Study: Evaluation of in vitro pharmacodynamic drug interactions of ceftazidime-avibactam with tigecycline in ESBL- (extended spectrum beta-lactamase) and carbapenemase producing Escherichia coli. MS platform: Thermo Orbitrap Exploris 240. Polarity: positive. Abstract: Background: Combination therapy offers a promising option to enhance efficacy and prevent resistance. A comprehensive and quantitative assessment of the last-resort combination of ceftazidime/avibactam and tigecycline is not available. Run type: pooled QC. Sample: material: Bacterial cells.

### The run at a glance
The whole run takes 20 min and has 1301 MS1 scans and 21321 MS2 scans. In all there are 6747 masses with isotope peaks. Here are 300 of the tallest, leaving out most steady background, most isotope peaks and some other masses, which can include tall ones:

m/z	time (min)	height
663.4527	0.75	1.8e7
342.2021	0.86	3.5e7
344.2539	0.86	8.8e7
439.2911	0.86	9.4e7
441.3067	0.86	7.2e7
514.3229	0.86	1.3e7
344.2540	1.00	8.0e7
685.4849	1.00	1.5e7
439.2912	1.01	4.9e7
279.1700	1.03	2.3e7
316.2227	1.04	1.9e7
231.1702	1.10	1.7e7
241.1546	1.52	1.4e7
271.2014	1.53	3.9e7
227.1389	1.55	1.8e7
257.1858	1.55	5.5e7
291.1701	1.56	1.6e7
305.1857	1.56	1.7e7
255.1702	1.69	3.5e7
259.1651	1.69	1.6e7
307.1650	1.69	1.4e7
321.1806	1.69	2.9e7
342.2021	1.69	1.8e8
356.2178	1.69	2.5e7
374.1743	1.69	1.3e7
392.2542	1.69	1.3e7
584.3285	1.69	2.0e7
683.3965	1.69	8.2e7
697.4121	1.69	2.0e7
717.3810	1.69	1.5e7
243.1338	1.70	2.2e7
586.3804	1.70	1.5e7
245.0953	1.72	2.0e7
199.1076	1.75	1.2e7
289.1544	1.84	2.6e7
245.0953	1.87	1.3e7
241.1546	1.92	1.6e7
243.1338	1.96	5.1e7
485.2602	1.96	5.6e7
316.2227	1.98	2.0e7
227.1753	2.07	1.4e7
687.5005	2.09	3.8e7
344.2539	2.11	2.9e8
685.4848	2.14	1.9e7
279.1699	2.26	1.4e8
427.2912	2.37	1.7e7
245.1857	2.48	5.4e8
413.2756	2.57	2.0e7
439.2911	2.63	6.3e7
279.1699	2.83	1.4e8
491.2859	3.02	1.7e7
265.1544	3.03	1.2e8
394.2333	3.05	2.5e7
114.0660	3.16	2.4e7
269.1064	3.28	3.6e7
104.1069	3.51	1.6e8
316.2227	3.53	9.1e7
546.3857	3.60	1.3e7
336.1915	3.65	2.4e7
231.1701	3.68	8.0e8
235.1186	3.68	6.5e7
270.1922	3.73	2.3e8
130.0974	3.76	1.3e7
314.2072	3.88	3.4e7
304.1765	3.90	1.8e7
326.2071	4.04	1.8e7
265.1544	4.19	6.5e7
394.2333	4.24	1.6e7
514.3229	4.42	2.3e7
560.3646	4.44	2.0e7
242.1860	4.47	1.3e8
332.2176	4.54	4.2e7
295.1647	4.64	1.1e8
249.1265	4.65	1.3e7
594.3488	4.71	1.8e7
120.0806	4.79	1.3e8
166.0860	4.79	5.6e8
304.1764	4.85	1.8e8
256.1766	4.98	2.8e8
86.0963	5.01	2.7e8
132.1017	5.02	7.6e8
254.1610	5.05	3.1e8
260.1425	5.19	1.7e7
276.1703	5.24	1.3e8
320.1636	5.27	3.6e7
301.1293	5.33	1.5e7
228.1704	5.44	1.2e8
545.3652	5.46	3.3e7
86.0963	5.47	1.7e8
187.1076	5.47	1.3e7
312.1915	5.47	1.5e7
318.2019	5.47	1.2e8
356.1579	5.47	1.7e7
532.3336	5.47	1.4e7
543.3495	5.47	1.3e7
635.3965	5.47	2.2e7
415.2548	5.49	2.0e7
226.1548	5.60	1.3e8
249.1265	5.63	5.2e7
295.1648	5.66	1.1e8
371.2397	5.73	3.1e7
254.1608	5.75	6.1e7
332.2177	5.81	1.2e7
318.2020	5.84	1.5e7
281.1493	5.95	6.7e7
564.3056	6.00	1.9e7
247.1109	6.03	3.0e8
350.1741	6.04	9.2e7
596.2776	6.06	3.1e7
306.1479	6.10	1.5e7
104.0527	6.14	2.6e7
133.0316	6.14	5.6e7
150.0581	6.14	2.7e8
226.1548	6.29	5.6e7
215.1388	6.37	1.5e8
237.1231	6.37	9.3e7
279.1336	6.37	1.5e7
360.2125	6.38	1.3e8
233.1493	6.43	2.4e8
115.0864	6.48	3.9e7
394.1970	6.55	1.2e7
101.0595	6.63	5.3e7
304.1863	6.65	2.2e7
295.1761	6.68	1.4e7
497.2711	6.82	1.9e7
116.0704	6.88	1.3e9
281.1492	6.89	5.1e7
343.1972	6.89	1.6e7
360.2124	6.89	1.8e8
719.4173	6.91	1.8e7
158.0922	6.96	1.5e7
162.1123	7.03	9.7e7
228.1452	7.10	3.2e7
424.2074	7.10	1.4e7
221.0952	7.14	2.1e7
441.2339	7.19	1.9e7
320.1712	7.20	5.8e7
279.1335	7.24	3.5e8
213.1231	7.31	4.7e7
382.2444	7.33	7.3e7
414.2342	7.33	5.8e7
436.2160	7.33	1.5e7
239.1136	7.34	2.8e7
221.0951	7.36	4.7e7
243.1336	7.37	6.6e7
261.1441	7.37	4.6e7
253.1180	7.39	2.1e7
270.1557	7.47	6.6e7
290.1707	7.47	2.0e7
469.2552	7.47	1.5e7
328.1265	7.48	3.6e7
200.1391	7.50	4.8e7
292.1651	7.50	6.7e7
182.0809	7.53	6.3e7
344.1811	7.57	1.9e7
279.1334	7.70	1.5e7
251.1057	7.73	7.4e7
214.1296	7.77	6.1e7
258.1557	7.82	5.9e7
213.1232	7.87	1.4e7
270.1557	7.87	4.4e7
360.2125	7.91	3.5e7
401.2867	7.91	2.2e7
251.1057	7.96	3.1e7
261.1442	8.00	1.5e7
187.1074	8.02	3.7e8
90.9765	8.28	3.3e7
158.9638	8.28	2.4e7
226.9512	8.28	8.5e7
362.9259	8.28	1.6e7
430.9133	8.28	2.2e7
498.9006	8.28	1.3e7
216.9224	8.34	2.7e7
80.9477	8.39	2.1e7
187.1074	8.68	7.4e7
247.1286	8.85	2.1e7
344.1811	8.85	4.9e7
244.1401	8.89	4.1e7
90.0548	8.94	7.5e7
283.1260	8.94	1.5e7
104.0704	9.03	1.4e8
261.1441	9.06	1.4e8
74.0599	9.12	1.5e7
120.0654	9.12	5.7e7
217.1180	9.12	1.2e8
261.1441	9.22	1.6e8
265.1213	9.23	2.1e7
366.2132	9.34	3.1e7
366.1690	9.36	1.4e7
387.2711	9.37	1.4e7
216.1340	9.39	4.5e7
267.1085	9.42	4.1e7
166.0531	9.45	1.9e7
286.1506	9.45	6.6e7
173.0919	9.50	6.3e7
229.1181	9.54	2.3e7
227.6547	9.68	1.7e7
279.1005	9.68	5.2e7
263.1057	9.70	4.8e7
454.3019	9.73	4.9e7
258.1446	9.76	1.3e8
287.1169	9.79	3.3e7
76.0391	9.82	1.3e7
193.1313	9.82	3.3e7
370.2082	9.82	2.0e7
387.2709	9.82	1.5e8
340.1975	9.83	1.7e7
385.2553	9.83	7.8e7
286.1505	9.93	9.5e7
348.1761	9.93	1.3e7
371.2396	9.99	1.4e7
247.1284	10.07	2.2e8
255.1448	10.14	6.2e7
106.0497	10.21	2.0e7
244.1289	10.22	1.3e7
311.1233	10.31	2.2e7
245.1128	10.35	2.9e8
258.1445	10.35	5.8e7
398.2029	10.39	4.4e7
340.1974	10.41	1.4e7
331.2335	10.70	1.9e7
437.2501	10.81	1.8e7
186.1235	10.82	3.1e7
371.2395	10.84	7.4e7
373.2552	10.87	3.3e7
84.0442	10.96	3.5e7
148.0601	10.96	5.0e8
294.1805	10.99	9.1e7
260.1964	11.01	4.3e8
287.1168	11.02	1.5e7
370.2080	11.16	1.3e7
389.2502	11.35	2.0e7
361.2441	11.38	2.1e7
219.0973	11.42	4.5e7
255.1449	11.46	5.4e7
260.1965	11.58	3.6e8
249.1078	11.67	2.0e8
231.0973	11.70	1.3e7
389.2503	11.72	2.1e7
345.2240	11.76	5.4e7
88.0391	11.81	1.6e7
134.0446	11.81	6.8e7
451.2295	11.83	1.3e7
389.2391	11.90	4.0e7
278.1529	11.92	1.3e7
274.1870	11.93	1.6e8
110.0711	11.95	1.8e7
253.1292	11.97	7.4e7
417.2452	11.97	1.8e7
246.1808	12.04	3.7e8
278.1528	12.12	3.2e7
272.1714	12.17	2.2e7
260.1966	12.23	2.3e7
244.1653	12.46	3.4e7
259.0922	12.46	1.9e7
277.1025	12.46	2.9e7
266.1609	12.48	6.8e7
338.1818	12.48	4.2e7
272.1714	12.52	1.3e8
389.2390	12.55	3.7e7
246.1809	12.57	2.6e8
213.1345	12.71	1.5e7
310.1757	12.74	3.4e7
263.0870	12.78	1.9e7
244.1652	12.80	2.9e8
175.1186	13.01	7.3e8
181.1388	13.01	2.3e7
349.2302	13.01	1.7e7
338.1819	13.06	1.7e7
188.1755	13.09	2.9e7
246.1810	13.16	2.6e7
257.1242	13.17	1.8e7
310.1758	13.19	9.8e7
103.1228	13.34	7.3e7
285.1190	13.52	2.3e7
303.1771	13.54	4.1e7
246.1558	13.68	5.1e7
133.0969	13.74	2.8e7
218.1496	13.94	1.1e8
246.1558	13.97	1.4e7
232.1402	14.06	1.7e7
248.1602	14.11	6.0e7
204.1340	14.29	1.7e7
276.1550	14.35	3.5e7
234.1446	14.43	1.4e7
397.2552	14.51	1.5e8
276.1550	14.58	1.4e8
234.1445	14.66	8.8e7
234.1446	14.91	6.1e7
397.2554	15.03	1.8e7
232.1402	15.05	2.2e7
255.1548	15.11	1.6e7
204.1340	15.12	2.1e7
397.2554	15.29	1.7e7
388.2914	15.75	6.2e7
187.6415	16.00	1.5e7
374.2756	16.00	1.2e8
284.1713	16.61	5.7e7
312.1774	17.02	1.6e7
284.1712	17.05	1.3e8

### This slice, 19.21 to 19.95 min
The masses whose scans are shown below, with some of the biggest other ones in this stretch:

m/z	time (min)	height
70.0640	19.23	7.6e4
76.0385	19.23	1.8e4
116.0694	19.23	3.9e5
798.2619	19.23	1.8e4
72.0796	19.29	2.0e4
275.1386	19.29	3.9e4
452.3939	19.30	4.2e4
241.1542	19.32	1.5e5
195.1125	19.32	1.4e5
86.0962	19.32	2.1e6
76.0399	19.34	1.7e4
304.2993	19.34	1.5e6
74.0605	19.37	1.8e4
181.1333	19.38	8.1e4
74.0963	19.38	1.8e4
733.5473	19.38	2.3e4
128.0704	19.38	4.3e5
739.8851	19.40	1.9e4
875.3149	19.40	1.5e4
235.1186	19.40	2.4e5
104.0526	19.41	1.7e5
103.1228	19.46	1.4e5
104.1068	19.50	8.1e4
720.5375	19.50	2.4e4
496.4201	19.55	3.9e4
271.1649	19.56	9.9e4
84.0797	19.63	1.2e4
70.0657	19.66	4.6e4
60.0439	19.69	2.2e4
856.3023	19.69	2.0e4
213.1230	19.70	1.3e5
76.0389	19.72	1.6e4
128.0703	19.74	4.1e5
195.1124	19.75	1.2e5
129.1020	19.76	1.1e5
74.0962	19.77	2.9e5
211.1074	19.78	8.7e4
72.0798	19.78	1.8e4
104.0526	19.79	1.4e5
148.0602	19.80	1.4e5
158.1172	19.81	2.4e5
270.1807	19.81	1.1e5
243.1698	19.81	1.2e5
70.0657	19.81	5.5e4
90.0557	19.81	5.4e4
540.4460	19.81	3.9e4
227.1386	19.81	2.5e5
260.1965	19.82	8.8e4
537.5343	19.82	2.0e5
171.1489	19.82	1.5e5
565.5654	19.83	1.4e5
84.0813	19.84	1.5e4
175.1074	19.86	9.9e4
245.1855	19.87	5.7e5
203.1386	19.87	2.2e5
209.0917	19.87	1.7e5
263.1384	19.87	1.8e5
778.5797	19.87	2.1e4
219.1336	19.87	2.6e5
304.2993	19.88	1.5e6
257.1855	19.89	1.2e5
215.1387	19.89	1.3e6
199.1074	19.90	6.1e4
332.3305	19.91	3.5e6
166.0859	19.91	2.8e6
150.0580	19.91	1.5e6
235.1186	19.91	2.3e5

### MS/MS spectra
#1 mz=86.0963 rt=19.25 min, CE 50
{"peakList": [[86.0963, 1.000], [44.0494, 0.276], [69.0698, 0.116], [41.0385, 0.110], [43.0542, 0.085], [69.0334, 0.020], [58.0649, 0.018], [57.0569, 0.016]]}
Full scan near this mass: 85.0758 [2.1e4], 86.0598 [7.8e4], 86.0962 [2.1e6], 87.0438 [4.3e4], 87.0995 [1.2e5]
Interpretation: The ion is C5H12N+. Possibly formed in the source.
Annotated peaks:
  41.0385 = C3H5+ (C2H7N lost)
  43.0542 = C3H7+ (C2H5N lost)
  44.0494 = C2H6N+ (C3H6 lost)
  58.0649 = C3H8N+ (C2H4 lost)
  69.0698 = C5H9+ (NH3 lost)
  86.0963 = C5H12N+ (precursor)

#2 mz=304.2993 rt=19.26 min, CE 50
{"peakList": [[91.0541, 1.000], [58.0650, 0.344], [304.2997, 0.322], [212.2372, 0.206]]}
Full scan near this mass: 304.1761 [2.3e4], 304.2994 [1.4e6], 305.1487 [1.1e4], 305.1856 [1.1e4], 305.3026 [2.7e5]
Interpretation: The ion is C21H38N+. Likely class: Benzene and substituted derivatives.
Annotated peaks:
  58.0650 = C3H8N+
  91.0541 = C7H7+
  212.2372 = C14H30N+ (C7H8 lost)
  304.2997 = C21H38N+ (precursor)

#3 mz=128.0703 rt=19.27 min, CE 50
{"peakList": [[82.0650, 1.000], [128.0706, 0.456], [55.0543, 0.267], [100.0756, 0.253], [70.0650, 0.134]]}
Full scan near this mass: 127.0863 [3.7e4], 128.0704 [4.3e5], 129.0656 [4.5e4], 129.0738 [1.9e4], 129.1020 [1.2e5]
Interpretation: The ion is C6H10NO2+.
Annotated peaks:
  55.0543 = C4H7+ (C2H3NO2 lost)
  70.0650 = C4H8N+ (C2H2O2 lost)
  82.0650 = C5H8N+ (CH2O2 lost)
  100.0756 = C5H10NO+ (CO lost)
  128.0706 = C6H10NO2+ (precursor)
Possible structures (probability):
  O=C(O)C1=NCCCC1 as [M+H]+, p=0.31
  Isoguvacine, O=C(O)C1=CCNCC1 as [M+H]+, p=0.07
  O=C(O)C1CCC(O)CN1 as [M+H-H2O]+, p=0.04
  4-Methylene-proline, C=C1CNC(C(=O)O)C1 as [M+H]+, p=0.04
  other, p=0.54

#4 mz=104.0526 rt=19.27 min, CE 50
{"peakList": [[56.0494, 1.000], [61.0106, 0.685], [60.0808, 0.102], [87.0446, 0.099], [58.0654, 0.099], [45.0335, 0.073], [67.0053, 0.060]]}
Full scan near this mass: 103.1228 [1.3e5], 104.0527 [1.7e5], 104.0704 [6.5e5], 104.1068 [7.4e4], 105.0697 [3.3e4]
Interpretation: The ion is C4H10NS+. Possibly formed in the source.
Annotated peaks:
  56.0494 = C3H6N+ (CH4S lost)
  58.0654 = C3H8N+ (CH2S lost)
  60.0808 = C3H10N+ (CS lost)
  61.0106 = C2H5S+ (C2H5N lost)

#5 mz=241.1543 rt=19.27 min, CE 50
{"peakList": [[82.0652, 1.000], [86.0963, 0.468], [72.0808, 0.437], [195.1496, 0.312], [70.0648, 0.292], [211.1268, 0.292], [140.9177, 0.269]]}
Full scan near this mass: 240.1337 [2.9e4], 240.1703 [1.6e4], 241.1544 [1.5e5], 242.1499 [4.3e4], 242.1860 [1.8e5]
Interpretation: Ion C12H21N2O3+, likely [M+H]+ of C12H20N2O3; structure open. Likely class: Carboxylic acids and derivatives.
Annotated peaks:
  70.0648 = C4H8N+
  72.0808 = C4H10N+
  82.0652 = C5H8N+
  86.0963 = C5H12N+
  195.1496 = C11H19N2O+ (CH2O2 lost)

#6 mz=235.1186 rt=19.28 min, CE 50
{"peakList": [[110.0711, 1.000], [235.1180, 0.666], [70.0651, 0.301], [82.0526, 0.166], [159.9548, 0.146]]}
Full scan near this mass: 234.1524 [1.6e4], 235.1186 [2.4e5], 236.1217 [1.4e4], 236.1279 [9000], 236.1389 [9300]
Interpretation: Cyclo(his-pro), O=C1C(Cc2cnc[nH]2)N=C(O)C2CCCN12; C11H14N4O2, [M+H]+. No standard was run. Likely class: Carboxylic acids and derivatives.
Annotated peaks:
  70.0651 = C4H8N+ pyrrolinium (proline/pyrrolidine immonium)
  110.0711 = C5H8N3+ histidine immonium
  235.1180 = C11H15N4O2+ (precursor)
Possible structures for C11H14N4O2 [M+H]+ (probability):
  Cyclo(his-pro), O=C1C(Cc2cnc[nH]2)N=C(O)C2CCCN12, p=0.96
  other, p=0.04

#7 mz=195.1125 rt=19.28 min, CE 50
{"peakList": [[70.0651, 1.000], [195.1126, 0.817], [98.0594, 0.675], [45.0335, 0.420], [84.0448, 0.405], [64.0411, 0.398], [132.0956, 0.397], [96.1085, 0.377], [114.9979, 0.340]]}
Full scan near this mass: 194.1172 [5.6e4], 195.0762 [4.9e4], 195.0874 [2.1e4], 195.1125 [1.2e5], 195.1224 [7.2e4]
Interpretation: The ion is C10H15N2O2+.
Annotated peaks:
  45.0335 = C2H5O+
  70.0651 = C4H8N+
  84.0448 = C4H6NO+
  98.0594 = C5H8NO+ (C5H7NO lost)
  195.1126 = C10H15N2O2+ (precursor)

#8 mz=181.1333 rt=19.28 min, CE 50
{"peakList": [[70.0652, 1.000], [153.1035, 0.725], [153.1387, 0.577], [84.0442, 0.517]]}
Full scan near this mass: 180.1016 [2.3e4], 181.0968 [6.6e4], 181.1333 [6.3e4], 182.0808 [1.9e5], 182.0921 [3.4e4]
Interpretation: The ion is C10H17N2O+.
Annotated peaks:
  70.0652 = C4H8N+
  84.0442 = C4H6NO+ (C6H11N lost)
  153.1387 = C9H17N2+ (CO lost)

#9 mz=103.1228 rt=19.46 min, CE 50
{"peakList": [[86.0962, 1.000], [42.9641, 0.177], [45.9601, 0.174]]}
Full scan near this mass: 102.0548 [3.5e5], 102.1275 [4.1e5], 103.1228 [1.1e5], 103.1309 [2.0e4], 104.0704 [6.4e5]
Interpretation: Ion C5H15N2+, likely [M+H]+ of C5H14N2; structure open. Likely class: Organonitrogen compounds.
Annotated peaks:
  86.0962 = C5H12N+ (NH3 lost)

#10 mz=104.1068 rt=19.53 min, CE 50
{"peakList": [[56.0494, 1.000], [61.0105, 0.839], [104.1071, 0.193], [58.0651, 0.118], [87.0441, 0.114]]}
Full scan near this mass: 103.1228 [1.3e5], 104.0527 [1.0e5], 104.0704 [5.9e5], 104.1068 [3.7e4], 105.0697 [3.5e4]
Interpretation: The ion is C5H14NO+. Likely class: Organonitrogen compounds.
Annotated peaks:
  56.0494 = C3H6N+
  58.0651 = C3H8N+ (C2H6O lost)
  104.1071 = C5H14NO+ (precursor)

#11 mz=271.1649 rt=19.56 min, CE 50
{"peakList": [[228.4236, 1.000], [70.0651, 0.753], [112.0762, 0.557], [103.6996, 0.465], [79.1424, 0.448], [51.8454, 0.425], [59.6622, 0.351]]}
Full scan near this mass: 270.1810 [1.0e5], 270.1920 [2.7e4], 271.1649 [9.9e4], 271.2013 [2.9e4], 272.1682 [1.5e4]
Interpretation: Best ion formula, uncertain: C13H23N2O4+. Much of the strong signal is not assigned to this ion.

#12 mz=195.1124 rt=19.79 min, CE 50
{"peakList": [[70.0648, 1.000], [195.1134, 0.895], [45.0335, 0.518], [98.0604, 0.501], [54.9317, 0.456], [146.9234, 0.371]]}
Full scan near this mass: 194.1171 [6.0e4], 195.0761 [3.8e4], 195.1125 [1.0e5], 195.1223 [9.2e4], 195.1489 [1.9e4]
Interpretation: The ion is C10H15N2O2+.
Annotated peaks:
  45.0335 = C2H5O+
  70.0648 = C4H8N+
  98.0604 = C5H8NO+ (C5H7NO lost)
  195.1134 = C10H15N2O2+ (precursor)

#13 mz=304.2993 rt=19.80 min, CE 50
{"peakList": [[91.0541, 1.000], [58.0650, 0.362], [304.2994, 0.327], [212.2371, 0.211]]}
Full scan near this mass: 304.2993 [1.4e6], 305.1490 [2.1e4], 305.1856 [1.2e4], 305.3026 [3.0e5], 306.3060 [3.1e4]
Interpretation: [M]+ of C21H38N: Benzododecinium, CCCCCCCCCCCC[N+](C)(C)Cc1ccccc1, or an isomer much like it. Likely class: Benzene and substituted derivatives.
Annotated peaks:
  58.0650 = C3H8N+
  91.0541 = C7H7+
  212.2371 = C14H30N+ (C7H8 lost)
  304.2994 = C21H38N+ (precursor)

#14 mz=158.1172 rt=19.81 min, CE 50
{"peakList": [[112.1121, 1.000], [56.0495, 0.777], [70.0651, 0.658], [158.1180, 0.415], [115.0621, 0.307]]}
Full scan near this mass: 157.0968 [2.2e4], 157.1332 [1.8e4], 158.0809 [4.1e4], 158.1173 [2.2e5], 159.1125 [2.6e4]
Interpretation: Ion C8H16NO2+, likely [M+H]+ of C8H15NO2; structure open. Likely class: Carboxylic acids and derivatives.
Annotated peaks:
  56.0495 = C3H6N+
  70.0651 = C4H8N+ (C4H8O2 lost)
  112.1121 = C7H14N+ (CH2O2 lost)
  158.1180 = C8H16NO2+ (precursor)

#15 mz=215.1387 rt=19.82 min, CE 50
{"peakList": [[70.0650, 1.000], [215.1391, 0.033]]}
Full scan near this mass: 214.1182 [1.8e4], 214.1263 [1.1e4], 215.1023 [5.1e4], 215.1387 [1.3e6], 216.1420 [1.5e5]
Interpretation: Ion C10H19N2O3+, likely [M+H]+ of C10H18N2O3; structure open. Likely class: Carboxylic acids and derivatives.
Annotated peaks:
  70.0650 = C4H8N+
  215.1391 = C10H19N2O3+ (precursor)
Possible structures for C10H18N2O3 [M+H]+ (probability):
  H-Pro-Val-OH, CC(C)C(NC(=O)C1CCCN1)C(=O)O, p=0.26
  other, p=0.74

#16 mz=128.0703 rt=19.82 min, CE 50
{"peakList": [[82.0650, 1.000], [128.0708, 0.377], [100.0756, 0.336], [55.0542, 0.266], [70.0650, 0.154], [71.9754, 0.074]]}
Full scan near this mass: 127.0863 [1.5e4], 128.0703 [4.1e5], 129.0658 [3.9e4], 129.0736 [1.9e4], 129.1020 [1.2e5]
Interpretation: The ion is C6H10NO2+.
Annotated peaks:
  55.0542 = C4H7+ (C2H3NO2 lost)
  70.0650 = C4H8N+ (C2H2O2 lost)
  82.0650 = C5H8N+ (CH2O2 lost)
  100.0756 = C5H10NO+ (CO lost)
  128.0708 = C6H10NO2+ (precursor)
Possible structures (probability):
  O=C(O)C1=NCCCC1 as [M+H]+, p=0.31
  Isoguvacine, O=C(O)C1=CCNCC1 as [M+H]+, p=0.07
  O=C(O)C1CCC(O)CN1 as [M+H-H2O]+, p=0.04
  4-Methylene-proline, C=C1CNC(C(=O)O)C1 as [M+H]+, p=0.04
  other, p=0.54

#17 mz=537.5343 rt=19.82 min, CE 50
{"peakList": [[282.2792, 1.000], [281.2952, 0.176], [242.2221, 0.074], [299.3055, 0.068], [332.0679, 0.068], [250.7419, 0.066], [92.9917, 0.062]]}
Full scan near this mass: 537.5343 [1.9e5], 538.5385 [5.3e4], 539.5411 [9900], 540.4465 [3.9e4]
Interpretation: Ion C34H69N2O2+, likely [M+H]+ of C34H68N2O2; structure open. Likely class: Fatty Acyls.
Annotated peaks:
  281.2952 = C18H37N2+
  282.2792 = C18H36NO+
  299.3055 = C18H39N2O+
Possible structures for C34H68N2O2 [M+H]+ (probability):
  N-[2-(hexadecanoylamino)ethyl]hexadecanamide, CCCCCCCCCCCCCCCC(=O)NCCNC(=O)CCCCCCCCCCCCCCC, p=0.55
  2-hexyl-N-[2-(2-hexyldecanoylamino)ethyl]decanamide, CCCCCCCCC(CCCCCC)C(=O)NCCNC(=O)C(CCCCCC)CCCCCCCC, p=0.04
  other, p=0.41

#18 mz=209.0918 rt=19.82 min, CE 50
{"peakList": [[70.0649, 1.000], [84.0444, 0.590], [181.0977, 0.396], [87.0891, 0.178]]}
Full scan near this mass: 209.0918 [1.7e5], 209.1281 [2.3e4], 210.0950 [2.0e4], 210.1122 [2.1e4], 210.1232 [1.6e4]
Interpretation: The ion is C10H13N2O3+. Likely class: Carboxylic acids and derivatives.
Annotated peaks:
  70.0649 = C4H8N+
  84.0444 = C4H6NO+
  181.0977 = C9H13N2O2+ (CO lost)
Possible structures (probability):
  1,7-diazatricyclo[7.3.0.03,7]dodecane-2,6,8-trione, O=C1C2CCC(=O)N2C(=O)C2CCCN12 as [M+H]+, p=0.21
  Cyclo(Pro-Glu), O=C(O)CCC1NC(=O)C2CCCN2C1=O as [M+H-H2O]+, p=0.10
  PyroGlu-Pro, O=C1CCC(C(=O)N2CCCC2C(=O)O)N1 as [M+H-H2O]+, p=0.06
  other, p=0.63

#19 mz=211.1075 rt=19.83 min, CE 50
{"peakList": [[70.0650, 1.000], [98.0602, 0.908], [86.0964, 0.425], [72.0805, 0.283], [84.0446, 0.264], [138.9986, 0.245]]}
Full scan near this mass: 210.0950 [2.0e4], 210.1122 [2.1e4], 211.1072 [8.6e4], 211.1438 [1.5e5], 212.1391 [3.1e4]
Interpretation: The ion is C10H15N2O3+.
Annotated peaks:
  70.0650 = C4H8N+
  72.0805 = C4H10N+
  84.0446 = C4H6NO+
  86.0964 = C5H12N+
  98.0602 = C5H8NO+

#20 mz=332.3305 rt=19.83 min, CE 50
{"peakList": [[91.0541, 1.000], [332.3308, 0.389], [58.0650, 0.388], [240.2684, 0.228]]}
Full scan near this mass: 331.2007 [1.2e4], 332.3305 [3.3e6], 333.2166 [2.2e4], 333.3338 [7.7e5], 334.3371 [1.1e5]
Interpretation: [M]+ of C23H42N: Benzyl-dimethyl-tetradecylammonium, CCCCCCCCCCCCCC[N+](C)(C)Cc1ccccc1, or an isomer much like it. Likely class: Benzene and substituted derivatives.
Annotated peaks:
  58.0650 = C3H8N+
  91.0541 = C7H7+
  240.2684 = C16H34N+ (C7H8 lost)
  332.3308 = C23H42N+ (precursor)

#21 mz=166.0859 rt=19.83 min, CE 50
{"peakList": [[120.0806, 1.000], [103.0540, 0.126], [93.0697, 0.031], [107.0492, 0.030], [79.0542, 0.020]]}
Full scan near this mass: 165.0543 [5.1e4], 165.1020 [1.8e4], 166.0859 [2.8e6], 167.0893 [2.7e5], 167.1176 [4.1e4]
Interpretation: Neutral formula C9H11NO2 ([M+H]+); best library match Phenylalanine, SMILES NC(Cc1ccccc1)C(=O)O. Compound class: Organic acids and derivatives > Carboxylic acids and derivatives.
Annotated peaks:
  79.0542 = C6H7+ (C3H5NO2 lost)
  93.0697 = C7H9+ (C2H3NO2 lost)
  103.0540 = C8H7+ (CH5NO2 lost)
  107.0492 = C7H7O+ (C2H5NO lost)
  120.0806 = C8H10N+ (CH2O2 lost)

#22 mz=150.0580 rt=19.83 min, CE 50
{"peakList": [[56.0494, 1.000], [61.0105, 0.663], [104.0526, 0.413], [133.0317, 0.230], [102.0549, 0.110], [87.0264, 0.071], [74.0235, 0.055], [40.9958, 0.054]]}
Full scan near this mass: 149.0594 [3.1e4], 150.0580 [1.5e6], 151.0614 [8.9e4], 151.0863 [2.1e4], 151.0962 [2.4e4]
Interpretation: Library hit: Methionine; C5H11NO2S; [M+H]+; CSCCC(N)C(=O)O. Class: Carboxylic acids and derivatives.
Annotated peaks:
  56.0494 = C3H6N+ (C2H6O2S lost)
  61.0105 = C2H5S+ (C3H7NO2 lost)
  102.0549 = C4H8NO2+ (CH4S lost)
  104.0526 = C4H10NS+ (CH2O2 lost)
  133.0317 = C5H9O2S+ (NH3 lost)

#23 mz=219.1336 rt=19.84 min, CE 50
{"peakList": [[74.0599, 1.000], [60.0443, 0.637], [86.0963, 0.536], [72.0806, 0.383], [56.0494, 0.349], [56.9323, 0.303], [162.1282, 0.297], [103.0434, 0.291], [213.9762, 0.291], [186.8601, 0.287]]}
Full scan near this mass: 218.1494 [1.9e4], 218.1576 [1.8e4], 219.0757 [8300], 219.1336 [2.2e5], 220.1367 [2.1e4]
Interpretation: Ion C9H19N2O4+, likely [M+H]+ of C9H18N2O4; structure open. Likely class: Carboxylic acids and derivatives.
Annotated peaks:
  56.0494 = C3H6N+
  60.0443 = C2H6NO+
  72.0806 = C4H10N+
  74.0599 = C3H8NO+
  86.0963 = C5H12N+

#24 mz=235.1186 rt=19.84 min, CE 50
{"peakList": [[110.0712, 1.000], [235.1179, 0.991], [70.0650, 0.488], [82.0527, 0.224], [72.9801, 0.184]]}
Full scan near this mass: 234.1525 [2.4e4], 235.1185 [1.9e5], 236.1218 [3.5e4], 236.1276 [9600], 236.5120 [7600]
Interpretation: Cyclo(his-pro), O=C1C(Cc2cnc[nH]2)N=C(O)C2CCCN12; C11H14N4O2, [M+H]+. No standard was run. Likely class: Carboxylic acids and derivatives.
Annotated peaks:
  70.0650 = C4H8N+ pyrrolinium (proline/pyrrolidine immonium)
  110.0712 = C5H8N3+ histidine immonium
  235.1179 = C11H15N4O2+ (precursor)
Possible structures for C11H14N4O2 [M+H]+ (probability):
  Cyclo(his-pro), O=C1C(Cc2cnc[nH]2)N=C(O)C2CCCN12, p=0.96
  other, p=0.04

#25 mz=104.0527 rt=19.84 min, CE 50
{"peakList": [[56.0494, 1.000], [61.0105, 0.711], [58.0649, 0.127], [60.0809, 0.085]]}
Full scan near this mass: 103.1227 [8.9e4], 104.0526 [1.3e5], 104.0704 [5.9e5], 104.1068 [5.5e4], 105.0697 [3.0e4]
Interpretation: The ion is C4H10NS+. Possibly formed in the source.
Annotated peaks:
  56.0494 = C3H6N+ (CH4S lost)
  58.0649 = C3H8N+ (CH2S lost)
  60.0809 = C3H10N+ (CS lost)
  61.0105 = C2H5S+ (C2H5N lost)

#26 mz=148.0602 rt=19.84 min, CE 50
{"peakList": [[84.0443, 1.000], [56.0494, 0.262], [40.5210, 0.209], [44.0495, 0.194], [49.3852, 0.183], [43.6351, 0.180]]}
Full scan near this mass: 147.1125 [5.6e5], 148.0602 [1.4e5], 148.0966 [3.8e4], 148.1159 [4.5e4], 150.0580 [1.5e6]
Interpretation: Ion C5H10NO4+, likely [M+H]+ of C5H9NO4; structure open. Likely class: Carboxylic acids and derivatives.
Annotated peaks:
  44.0495 = C2H6N+
  56.0494 = C3H6N+ (C2H4O4 lost)
  84.0443 = C4H6NO+ (CH2O2 + H2O lost)
Possible structures for C5H9NO4 [M+H]+ (probability):
  glutamic acid, NC(CCC(=O)O)C(=O)O, p=0.37
  4-Hydroxyglutamate semialdehyde, NC(CC(O)C=O)C(=O)O, p=0.04
  other, p=0.59

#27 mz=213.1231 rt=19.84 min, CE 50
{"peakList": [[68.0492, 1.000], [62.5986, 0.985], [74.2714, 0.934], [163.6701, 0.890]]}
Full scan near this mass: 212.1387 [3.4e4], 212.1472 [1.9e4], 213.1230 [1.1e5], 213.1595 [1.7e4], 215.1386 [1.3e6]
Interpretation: The ion is C10H17N2O3+. A better scan would help confirm this. Much of the strong signal is not assigned to this ion.

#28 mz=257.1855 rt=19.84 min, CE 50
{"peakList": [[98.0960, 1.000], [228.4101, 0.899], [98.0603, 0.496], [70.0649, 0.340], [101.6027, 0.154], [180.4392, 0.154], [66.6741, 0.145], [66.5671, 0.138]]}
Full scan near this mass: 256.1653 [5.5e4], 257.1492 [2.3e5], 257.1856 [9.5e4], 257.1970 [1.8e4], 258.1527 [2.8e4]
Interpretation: Best ion formula, uncertain: C13H25N2O3+. The spectrum may be mixed.
Annotated peaks:
  70.0649 = C4H8N+
  98.0603 = C5H8NO+
  98.0960 = C6H12N+

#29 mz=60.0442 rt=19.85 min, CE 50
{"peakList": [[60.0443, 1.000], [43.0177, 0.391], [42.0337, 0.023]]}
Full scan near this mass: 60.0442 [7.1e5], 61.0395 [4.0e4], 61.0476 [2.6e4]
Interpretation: The ion is C2H6NO+. Likely class: Carboximidic acids and derivatives.
Annotated peaks:
  42.0337 = C2H4N+ (H2O lost)
  43.0177 = C2H3O+ (NH3 lost)
  60.0443 = C2H6NO+ (precursor)

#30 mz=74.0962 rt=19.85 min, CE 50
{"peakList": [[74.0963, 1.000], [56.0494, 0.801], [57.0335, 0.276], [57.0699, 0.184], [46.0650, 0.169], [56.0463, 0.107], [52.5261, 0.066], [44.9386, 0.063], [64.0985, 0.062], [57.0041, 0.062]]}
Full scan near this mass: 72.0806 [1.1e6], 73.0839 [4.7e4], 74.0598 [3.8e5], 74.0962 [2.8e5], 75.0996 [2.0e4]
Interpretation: Ion C4H12N+, likely [M+H]+ of C4H11N; structure open. The spectrum may be mixed.

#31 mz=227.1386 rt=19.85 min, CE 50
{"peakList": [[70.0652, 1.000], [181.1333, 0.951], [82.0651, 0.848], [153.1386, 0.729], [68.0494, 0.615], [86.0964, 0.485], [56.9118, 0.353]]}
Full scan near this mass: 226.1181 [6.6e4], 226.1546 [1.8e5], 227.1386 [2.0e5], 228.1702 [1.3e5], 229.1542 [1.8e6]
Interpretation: Ion C11H19N2O3+, likely [M+H]+ of C11H18N2O3; structure open. Likely class: Carboxylic acids and derivatives.
Annotated peaks:
  68.0494 = C4H6N+
  70.0652 = C4H8N+
  82.0651 = C5H8N+
  86.0964 = C5H12N+
  153.1386 = C9H17N2+ (C2H2O3 lost)
  181.1333 = C10H17N2O+ (CH2O2 lost)

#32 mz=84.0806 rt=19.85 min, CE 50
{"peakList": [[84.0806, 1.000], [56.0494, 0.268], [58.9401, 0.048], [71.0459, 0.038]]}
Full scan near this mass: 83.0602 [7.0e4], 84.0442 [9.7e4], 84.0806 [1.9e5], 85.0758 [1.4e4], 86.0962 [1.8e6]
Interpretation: The ion is C5H10N+.
Annotated peaks:
  56.0494 = C3H6N+ (C2H4 lost)
  84.0806 = C5H10N+ (precursor)

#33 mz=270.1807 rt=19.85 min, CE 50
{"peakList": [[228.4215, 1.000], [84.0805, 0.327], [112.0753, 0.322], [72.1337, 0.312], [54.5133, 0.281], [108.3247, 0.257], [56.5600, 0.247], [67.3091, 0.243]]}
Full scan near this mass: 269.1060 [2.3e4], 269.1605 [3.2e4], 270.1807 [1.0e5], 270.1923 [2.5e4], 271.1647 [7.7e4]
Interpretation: Ion C13H24N3O3+, likely [M+H]+ of C13H23N3O3; structure open. Much of the strong signal is not assigned to this ion.

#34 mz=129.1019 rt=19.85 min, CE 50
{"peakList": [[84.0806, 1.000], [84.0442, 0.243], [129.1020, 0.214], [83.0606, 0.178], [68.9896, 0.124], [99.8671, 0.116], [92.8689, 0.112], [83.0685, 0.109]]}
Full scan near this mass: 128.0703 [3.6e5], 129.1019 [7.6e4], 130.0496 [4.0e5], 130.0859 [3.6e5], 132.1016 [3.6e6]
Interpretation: Ion C6H13N2O+, likely [M+H]+ of C6H12N2O; structure open.
Annotated peaks:
  83.0606 = C4H7N2+ (C2H6O lost)
  84.0442 = C4H6NO+ (C2H7N lost)
  84.0806 = C5H10N+ (CH3NO lost)
  129.1020 = C6H13N2O+ (precursor)
Possible structures for C6H12N2O [M+H]+ (probability):
  NC1CCCCNC1=O, p=0.25
  Piperidine-2-carboxamide, NC(=O)C1CCCCN1, p=0.06
  5-(dimethylamino)pyrrolidin-2-one, CN(C)C1CCC(=O)N1, p=0.05
  other, p=0.64

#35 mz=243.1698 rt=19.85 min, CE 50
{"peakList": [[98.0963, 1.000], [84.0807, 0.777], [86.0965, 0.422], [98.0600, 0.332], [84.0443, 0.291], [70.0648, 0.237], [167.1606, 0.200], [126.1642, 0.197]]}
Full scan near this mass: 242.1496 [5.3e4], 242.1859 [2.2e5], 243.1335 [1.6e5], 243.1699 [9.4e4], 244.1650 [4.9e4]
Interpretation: The ion is C12H23N2O3+.
Annotated peaks:
  70.0648 = C4H8N+
  84.0443 = C4H6NO+
  84.0807 = C5H10N+
  86.0965 = C5H12N+
  98.0600 = C5H8NO+
  98.0963 = C6H12N+

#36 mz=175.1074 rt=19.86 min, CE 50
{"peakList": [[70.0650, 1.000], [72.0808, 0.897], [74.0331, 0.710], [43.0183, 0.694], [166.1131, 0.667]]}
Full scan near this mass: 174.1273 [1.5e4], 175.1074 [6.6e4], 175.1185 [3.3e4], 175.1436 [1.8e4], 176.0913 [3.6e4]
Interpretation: Ion C7H15N2O3+, likely [M+H]+ of C7H14N2O3; structure open. The spectrum may be mixed.
Annotated peaks:
  43.0183 = C2H3O+
  70.0650 = C4H8N+
  72.0808 = C4H10N+
Possible structures for C7H14N2O3 [M+H]+ (probability):
  CCC(NC)C(=O)NCC(=O)O (in silico), p=0.10
  other, p=0.90

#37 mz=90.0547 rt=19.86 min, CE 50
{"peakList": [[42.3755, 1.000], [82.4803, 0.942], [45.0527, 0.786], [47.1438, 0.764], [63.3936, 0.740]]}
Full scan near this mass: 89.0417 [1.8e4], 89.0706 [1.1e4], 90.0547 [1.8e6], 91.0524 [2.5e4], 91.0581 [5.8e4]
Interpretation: The ion is C3H8NO2+. A better scan would help confirm this. Much of the strong signal is not assigned to this ion.

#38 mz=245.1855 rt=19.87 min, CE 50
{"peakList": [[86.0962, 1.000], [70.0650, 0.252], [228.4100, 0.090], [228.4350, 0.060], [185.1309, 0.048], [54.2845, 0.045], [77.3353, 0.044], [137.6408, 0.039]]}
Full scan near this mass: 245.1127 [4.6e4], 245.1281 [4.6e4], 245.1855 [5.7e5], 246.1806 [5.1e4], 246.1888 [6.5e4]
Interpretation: The ion is C12H25N2O3+. Likely class: Carboxylic acids and derivatives.
Annotated peaks:
  70.0650 = C4H8N+
  86.0962 = C5H12N+

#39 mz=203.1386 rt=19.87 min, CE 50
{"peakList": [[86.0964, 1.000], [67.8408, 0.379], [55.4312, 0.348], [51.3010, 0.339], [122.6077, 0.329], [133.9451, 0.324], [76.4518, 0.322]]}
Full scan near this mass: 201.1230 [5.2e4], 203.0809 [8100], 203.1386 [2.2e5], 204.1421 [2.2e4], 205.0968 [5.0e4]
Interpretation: The ion is C9H19N2O3+. A better scan would help confirm this. Much of the strong signal is not assigned to this ion.

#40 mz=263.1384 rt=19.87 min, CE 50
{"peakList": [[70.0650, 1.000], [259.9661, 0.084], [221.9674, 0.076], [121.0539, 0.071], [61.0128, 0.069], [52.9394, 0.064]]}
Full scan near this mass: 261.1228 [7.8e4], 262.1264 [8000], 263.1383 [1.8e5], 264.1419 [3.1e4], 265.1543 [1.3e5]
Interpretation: Ion C14H19N2O3+, likely [M+H]+ of C14H18N2O3; structure open. A better scan would help confirm this.
Annotated peaks:
  70.0650 = C4H8N+
Possible structures for C14H18N2O3 [M+H]+ (probability):
  Prolylyphenylalanine, O=C(O)C(Cc1ccccc1)NC(=O)C1CCCN1, p=0.10
  other, p=0.90

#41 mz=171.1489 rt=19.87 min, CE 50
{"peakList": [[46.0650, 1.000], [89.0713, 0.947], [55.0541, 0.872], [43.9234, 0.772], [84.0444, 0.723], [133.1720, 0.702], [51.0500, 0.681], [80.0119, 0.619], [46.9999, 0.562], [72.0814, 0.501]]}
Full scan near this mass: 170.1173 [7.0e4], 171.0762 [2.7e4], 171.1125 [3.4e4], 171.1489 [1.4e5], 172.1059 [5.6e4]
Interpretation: Ion C9H19N2O+, likely [M+H]+ of C9H18N2O; structure open.
Annotated peaks:
  46.0650 = C2H8N+
  55.0541 = C4H7+
  72.0814 = C4H10N+ (C5H9NO lost)
  84.0444 = C4H6NO+ (C5H13N lost)
  89.0713 = C3H9N2O+ (C6H10 lost)
Possible structures for C9H18N2O [M+H]+ (probability):
  1-Cyclohexyl-3-ethylurea, CCNC(=O)NC1CCCCC1, p=0.19
  other, p=0.81

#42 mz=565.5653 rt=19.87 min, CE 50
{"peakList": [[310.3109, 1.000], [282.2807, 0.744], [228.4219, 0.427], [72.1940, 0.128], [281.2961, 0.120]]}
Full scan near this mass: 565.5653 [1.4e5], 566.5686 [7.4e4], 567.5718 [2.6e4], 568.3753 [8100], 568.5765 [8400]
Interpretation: Ion C36H73N2O2+, likely [M+H]+ of C36H72N2O2; structure open.

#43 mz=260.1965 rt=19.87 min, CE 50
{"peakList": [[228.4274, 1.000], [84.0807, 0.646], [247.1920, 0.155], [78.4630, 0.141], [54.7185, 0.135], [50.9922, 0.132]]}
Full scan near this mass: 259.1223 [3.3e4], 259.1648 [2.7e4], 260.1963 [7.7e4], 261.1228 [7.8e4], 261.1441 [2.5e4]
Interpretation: Best ion formula, uncertain: C12H26N3O3+. Much of the strong signal is not assigned to this ion.

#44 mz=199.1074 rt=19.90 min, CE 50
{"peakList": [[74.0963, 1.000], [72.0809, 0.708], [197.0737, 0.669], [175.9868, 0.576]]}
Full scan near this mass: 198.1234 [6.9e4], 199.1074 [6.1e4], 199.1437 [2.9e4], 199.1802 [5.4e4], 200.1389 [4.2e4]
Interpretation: Best ion formula, uncertain: C9H15N2O3+. The spectrum may be mixed.
Annotated peaks:
  72.0809 = C4H10N+
  74.0963 = C4H12N+

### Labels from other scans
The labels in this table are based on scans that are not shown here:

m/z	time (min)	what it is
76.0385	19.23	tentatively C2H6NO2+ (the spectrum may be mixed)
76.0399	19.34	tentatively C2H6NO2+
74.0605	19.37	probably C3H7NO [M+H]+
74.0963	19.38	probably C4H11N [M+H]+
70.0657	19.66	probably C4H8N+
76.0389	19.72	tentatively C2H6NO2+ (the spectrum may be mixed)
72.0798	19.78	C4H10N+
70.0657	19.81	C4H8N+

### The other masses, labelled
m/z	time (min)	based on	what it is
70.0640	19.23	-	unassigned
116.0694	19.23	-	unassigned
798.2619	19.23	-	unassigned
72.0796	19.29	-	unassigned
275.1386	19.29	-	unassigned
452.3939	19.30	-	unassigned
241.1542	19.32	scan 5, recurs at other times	probably C12H20N2O3 [M+H]+ (perhaps background, or a peak's tail)
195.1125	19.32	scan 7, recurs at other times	C10H15N2O2+ (perhaps background, or a peak's tail)
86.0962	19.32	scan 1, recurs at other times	C5H12N+ (perhaps background, or a peak's tail)
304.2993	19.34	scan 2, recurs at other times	C21H38N+ (perhaps background, or a peak's tail)
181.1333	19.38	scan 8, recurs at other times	C10H17N2O+ (perhaps background, or a peak's tail)
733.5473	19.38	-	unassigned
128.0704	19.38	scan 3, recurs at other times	C6H10NO2+ (perhaps background, or a peak's tail)
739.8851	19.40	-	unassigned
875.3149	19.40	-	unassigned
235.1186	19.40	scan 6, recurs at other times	Cyclo(his-pro), C11H14N4O2 [M+H]+ (perhaps background, or a peak's tail)
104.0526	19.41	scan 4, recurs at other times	C4H10NS+ (perhaps background, or a peak's tail)
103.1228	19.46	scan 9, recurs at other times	probably C5H14N2 [M+H]+ (perhaps background, or a peak's tail)
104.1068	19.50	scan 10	C5H14NO+
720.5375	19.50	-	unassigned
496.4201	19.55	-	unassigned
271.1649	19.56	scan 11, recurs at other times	tentatively C13H23N2O4+ (the spectrum may be mixed) (perhaps background, or a peak's tail)
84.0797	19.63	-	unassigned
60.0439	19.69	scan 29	C2H6NO+
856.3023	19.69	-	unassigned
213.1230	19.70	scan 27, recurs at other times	probably C10H17N2O3+ (the spectrum may be mixed) (perhaps background, or a peak's tail)
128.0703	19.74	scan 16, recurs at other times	C6H10NO2+ (perhaps background, or a peak's tail)
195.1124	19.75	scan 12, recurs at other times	C10H15N2O2+ (perhaps background, or a peak's tail)
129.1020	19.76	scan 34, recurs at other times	probably C6H12N2O [M+H]+ (perhaps background, or a peak's tail)
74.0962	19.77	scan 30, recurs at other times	probably C4H11N [M+H]+ (the spectrum may be mixed) (perhaps background, or a peak's tail)
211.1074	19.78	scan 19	C10H15N2O3+
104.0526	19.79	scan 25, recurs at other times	C4H10NS+ (perhaps background, or a peak's tail)
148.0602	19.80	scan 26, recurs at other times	probably C5H9NO4 [M+H]+ (perhaps background, or a peak's tail)
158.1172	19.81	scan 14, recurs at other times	probably C8H15NO2 [M+H]+ (perhaps background, or a peak's tail)
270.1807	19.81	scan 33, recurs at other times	probably C13H23N3O3 [M+H]+ (the spectrum may be mixed) (perhaps background, or a peak's tail)
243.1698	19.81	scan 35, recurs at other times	C12H23N2O3+ (perhaps background, or a peak's tail)
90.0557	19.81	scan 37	probably C3H8NO2+ (the spectrum may be mixed)
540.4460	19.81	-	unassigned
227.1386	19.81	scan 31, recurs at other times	probably C11H18N2O3 [M+H]+ (perhaps background, or a peak's tail)
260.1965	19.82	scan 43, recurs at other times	tentatively C12H26N3O3+ (the spectrum may be mixed) (perhaps background, or a peak's tail)
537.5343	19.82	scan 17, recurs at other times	probably C34H68N2O2 [M+H]+ (perhaps background, or a peak's tail)
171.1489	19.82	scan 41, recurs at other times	probably C9H18N2O [M+H]+ (perhaps background, or a peak's tail)
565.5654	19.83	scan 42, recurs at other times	probably C36H72N2O2 [M+H]+ (perhaps background, or a peak's tail)
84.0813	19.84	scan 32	C5H10N+
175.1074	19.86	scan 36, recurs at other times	probably C7H14N2O3 [M+H]+ (the spectrum may be mixed) (perhaps background, or a peak's tail)
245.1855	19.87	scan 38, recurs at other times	C12H25N2O3+ (perhaps background, or a peak's tail)
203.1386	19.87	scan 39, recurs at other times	probably C9H19N2O3+ (the spectrum may be mixed) (perhaps background, or a peak's tail)
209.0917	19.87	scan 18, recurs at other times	C10H13N2O3+ (perhaps background, or a peak's tail)
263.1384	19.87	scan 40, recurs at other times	probably C14H18N2O3 [M+H]+ (perhaps background, or a peak's tail)
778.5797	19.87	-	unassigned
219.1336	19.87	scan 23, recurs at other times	probably C9H18N2O4 [M+H]+ (perhaps background, or a peak's tail)
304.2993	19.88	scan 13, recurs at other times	Benzododecinium or an isomer, C21H38N [M]+, usually a lab contaminant (perhaps background, or a peak's tail)
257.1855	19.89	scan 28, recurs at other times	tentatively C13H25N2O3+ (the spectrum may be mixed) (perhaps background, or a peak's tail)
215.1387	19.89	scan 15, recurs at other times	probably C10H18N2O3 [M+H]+ (perhaps background, or a peak's tail)
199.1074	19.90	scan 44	tentatively C9H15N2O3+ (the spectrum may be mixed)
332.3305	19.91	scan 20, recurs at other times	Benzyl-dimethyl-tetradecylammonium or an isomer, C23H42N [M]+, usually a lab contaminant (perhaps background, or a peak's tail)
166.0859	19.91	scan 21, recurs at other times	putatively Phenylalanine, C9H11NO2 [M+H]+ (perhaps background, or a peak's tail)
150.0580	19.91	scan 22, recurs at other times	putatively Methionine, C5H11NO2S [M+H]+ (perhaps background, or a peak's tail)
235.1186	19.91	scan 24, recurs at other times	Cyclo(his-pro), C11H14N4O2 [M+H]+ (perhaps background, or a peak's tail)